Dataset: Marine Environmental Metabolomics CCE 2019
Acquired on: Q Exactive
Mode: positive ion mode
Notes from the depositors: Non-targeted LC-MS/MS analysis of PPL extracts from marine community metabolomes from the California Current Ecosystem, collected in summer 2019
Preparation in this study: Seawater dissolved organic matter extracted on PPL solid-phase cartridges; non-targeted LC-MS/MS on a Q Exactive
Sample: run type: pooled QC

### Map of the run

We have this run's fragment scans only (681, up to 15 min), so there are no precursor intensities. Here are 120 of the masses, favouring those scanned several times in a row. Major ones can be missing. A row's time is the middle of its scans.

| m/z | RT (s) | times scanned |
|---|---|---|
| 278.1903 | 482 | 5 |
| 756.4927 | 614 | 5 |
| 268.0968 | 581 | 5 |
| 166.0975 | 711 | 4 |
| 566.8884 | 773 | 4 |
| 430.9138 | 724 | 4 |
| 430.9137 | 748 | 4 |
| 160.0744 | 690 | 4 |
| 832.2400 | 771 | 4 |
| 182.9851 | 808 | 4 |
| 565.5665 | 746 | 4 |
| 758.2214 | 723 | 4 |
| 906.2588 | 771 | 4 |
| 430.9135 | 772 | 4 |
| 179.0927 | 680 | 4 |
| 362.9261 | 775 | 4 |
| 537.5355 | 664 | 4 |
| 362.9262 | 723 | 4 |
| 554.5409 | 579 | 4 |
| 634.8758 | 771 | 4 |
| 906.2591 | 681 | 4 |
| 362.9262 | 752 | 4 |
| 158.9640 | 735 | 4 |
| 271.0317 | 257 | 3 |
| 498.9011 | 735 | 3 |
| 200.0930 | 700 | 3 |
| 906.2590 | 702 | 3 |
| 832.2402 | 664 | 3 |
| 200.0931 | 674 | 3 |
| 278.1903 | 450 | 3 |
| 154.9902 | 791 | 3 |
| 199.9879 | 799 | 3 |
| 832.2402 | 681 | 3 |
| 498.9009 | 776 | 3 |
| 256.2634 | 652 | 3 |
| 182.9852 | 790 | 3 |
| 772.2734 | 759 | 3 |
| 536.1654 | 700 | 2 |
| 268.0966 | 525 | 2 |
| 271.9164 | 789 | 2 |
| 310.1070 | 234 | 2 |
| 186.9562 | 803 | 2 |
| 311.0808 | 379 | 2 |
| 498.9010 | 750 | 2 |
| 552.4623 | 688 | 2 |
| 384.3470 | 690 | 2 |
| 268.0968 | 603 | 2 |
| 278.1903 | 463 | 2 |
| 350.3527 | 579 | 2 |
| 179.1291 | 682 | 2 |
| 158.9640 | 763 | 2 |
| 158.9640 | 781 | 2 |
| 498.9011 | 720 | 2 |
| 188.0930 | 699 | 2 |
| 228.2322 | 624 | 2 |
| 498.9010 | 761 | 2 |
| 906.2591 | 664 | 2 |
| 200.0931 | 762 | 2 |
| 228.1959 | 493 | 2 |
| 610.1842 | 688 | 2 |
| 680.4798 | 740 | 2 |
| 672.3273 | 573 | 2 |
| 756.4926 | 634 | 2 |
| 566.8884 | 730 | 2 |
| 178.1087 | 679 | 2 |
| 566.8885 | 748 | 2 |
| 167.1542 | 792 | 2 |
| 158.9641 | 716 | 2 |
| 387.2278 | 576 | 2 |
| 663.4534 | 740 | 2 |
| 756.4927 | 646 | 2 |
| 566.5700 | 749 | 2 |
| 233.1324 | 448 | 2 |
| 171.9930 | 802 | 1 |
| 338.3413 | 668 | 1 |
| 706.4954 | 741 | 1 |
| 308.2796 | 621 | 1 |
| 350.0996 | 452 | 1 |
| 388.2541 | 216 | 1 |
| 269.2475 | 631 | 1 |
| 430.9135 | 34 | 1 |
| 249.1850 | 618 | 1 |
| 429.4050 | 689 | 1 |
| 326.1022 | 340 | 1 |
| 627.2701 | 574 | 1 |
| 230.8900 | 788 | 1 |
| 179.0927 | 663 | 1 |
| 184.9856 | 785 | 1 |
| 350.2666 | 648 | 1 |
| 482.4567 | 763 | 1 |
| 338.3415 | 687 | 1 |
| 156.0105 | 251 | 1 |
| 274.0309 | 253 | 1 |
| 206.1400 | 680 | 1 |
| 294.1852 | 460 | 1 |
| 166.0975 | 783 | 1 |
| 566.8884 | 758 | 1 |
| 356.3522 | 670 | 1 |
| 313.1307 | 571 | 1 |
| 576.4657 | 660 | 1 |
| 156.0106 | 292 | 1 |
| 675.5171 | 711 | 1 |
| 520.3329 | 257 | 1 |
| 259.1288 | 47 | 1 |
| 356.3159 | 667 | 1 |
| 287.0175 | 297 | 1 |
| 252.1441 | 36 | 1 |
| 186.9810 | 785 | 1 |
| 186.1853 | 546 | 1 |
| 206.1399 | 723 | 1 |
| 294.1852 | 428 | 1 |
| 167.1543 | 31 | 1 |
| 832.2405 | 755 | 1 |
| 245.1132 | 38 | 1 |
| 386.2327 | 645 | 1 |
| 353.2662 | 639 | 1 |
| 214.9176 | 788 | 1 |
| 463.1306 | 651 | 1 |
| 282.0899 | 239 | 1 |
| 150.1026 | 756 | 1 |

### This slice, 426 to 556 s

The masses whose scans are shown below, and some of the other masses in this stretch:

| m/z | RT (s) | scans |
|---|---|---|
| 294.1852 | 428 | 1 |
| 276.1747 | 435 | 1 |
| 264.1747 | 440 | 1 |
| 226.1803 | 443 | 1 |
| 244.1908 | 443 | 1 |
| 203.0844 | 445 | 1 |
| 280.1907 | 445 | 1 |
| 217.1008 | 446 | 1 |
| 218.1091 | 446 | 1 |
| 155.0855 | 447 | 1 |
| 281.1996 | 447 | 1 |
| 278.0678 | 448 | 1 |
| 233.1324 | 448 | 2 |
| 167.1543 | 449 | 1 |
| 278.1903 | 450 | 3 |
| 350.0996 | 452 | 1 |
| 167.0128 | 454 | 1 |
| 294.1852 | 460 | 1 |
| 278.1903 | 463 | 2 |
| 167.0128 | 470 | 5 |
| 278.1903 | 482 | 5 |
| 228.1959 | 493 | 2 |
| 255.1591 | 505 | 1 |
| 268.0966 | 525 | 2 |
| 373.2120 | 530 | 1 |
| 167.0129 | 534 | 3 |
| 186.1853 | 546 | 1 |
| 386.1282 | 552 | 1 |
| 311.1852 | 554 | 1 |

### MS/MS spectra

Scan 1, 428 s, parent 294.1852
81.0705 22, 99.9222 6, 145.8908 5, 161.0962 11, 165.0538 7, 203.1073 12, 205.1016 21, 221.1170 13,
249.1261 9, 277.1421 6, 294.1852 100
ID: Best ion formula, uncertain: C20H24NO+. This ion alone may not settle the call.

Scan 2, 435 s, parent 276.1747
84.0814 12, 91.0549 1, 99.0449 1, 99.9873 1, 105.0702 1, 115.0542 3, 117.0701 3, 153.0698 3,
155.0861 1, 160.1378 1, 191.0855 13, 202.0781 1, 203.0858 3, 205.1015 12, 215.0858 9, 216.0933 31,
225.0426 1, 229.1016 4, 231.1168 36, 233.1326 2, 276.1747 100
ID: [M+H]+ of C20H21N, probably cyclobenzaprine, CN(C)CCC=C1c2ccccc2C=Cc2ccccc21. Estimated probability 0.75. Likely class: Dibenzocycloheptenes.
Structure candidates for C20H21N [M+H]+, most likely first: cyclobenzaprine, CN(C)CCC=C1c2ccccc2C=Cc2ccccc21, p=0.75; something else, p=0.25
Peak assignments: m/z 276.1747 C20H22N+ precursor; m/z 233.1326 C18H17+; m/z 231.1168 C18H15+; m/z 216.0933 C17H12+•; m/z 205.1015 C16H13+ (piece *C=C1c2ccccc2C=Cc2ccccc21); m/z 203.0858 C16H11+ (piece *C=C1c2ccccc2C=Cc2ccccc21); m/z 191.0855 C15H11+; m/z 155.0861 C12H11+; m/z 153.0698 C12H9+; m/z 117.0701 C9H9+; m/z 115.0542 C9H7+; m/z 84.0814 C5H10N+

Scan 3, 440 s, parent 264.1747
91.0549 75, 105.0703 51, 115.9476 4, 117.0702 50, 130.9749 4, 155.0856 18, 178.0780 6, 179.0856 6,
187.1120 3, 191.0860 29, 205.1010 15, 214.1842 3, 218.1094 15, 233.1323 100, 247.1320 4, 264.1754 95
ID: Ion formula C19H22N+; adduct and structure open. Estimated probability 1.00. Likely class: Dibenzocycloheptenes.
Peak assignments: m/z 264.1754 C19H22N+ precursor; m/z 218.1094 C17H14+•; m/z 191.0860 C15H11+; m/z 179.0856 C14H11+; m/z 155.0856 C12H11+; m/z 117.0702 C9H9+; m/z 105.0703 C8H9+; m/z 91.0549 C7H7+

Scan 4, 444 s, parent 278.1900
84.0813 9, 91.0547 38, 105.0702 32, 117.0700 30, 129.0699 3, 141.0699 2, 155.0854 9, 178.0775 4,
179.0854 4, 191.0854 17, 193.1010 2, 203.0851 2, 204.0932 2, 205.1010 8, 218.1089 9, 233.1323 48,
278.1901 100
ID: Ion formula C20H24N+; adduct and structure open. Estimated probability 1.00.
Peak assignments: m/z 278.1901 C20H24N+ precursor; m/z 218.1089 C17H14+•; m/z 205.1010 C16H13+; m/z 191.0854 C15H11+; m/z 179.0854 C14H11+; m/z 155.0854 C12H11+; m/z 129.0699 C10H9+; m/z 117.0700 C9H9+; m/z 105.0702 C8H9+; m/z 91.0547 C7H7+; m/z 84.0813 C5H10N+

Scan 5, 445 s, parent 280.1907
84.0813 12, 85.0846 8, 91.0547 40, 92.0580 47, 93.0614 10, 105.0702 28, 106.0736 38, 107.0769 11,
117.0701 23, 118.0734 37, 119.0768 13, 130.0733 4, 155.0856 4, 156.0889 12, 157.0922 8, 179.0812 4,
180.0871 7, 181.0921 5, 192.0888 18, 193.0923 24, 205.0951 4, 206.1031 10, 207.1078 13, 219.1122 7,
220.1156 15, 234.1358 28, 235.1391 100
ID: By mass alone: 117.0701 C9H9+, 105.0702 C8H9+, 91.0547 C7H7+, 84.0813 C5H10N+. No confident formula. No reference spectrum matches.

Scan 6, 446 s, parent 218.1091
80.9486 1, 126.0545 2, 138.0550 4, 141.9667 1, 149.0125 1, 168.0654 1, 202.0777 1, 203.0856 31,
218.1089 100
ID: Tentative formulas, best first: C12H13FN3+, score 0.38. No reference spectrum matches.

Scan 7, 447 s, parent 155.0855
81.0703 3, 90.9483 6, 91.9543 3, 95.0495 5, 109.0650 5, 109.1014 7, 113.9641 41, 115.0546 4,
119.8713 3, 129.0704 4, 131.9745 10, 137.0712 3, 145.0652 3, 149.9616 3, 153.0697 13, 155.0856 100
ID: Best ion formula, uncertain: C12H11+. May be an in-source fragment.

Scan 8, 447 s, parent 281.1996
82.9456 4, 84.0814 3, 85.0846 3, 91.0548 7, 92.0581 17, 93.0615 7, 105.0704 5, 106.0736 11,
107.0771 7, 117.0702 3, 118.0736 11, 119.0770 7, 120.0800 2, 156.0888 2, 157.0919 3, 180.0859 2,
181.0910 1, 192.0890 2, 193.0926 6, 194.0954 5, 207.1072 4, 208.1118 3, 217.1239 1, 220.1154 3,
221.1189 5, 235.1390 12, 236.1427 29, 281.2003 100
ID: Neutral losses: C2H7N to 236.1427. By mass alone: 117.0702 C9H9+, 105.0704 C8H9+, 91.0548 C7H7+, 84.0814 C5H10N+. No confident formula. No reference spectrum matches.

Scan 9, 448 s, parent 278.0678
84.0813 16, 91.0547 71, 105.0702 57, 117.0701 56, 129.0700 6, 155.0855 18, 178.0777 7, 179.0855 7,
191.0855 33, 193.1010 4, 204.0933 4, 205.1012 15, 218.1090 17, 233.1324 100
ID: By mass alone: 129.0700 C10H9+, 117.0701 C9H9+, 105.0702 C8H9+, 91.0547 C7H7+, 84.0813 C5H10N+. No confident formula. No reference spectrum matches.

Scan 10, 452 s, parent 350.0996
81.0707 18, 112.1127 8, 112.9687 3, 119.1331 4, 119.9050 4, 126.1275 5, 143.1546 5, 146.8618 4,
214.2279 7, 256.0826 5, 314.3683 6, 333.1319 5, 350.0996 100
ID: By mass alone: 143.1546 C8H19N2+, 112.1127 C7H14N+, 81.0707 C6H9+. No confident formula. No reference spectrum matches.

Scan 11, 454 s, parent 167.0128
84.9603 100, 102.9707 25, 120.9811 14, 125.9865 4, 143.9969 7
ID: Reads as inorganic or metal-containing ion. Estimated probability 0.80.

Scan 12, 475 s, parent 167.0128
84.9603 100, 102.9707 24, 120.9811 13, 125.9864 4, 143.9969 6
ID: Reads as inorganic or metal-containing ion. Estimated probability 0.80.

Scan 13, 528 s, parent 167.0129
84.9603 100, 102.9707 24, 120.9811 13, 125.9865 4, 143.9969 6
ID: Reads as inorganic or metal-containing ion. Estimated probability 0.80.

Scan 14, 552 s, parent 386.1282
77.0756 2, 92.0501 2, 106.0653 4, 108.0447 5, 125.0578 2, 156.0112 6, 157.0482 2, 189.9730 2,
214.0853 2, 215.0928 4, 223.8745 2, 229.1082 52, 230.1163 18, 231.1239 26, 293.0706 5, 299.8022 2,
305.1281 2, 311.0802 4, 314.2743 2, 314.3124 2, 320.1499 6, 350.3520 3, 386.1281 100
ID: Likely formula C18H19N5O3S ([M+H]+, ion C18H20N5O3S+).

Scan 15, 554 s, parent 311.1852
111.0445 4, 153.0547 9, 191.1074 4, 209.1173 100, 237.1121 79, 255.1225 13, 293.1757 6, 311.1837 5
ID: Likely formula C17H26O5 ([M+H]+, ion C17H27O5+). Estimated probability 0.83.
Peak assignments: m/z 311.1837 C17H27O5+ precursor; m/z 293.1757 C17H25O4+; m/z 237.1121 C13H17O4+; m/z 209.1173 C12H17O3+; m/z 191.1074 C12H15O2+; m/z 153.0547 C8H9O3+; m/z 111.0445 C6H7O2+

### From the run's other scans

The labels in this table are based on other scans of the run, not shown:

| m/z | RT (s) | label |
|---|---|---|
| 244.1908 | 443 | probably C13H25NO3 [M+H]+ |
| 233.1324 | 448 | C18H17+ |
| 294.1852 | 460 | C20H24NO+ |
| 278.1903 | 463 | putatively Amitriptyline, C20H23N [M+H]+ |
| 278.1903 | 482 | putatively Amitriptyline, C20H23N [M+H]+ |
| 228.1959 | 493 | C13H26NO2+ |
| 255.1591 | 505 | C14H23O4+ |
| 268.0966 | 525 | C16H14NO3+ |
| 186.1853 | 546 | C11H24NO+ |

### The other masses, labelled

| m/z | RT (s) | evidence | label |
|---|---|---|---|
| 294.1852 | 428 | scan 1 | tentatively C20H24NO+ |
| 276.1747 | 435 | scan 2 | likely cyclobenzaprine, C20H21N [M+H]+ |
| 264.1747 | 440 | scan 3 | C19H22N+ |
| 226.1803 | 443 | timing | probably [M+H-H2O]+ of the molecule that gives 244.1908 (C13H25NO3) |
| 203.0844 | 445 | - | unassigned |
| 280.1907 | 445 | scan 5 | unassigned |
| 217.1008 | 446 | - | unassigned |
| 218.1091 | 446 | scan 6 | unassigned |
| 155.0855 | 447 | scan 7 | tentatively C12H11+ |
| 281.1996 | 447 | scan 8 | unassigned |
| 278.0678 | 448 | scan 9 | unassigned |
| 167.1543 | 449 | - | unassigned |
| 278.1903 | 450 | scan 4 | C20H24N+ |
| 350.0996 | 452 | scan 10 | unassigned |
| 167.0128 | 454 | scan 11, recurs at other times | probably an inorganic or metal-containing ion (perhaps background, or a peak's tail) |
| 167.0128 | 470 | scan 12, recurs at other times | probably an inorganic or metal-containing ion (perhaps background, or a peak's tail) |
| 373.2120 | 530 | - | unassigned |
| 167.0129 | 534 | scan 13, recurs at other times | probably an inorganic or metal-containing ion (perhaps background, or a peak's tail) |
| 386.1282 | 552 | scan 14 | probably C18H19N5O3S [M+H]+ |
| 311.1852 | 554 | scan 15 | probably C17H26O5 [M+H]+ |

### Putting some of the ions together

- At 443 s, 2 masses probably come from one molecule, C13H25NO3: 244.1908 [M+H]+ and 226.1803 [M+H-H2O]+.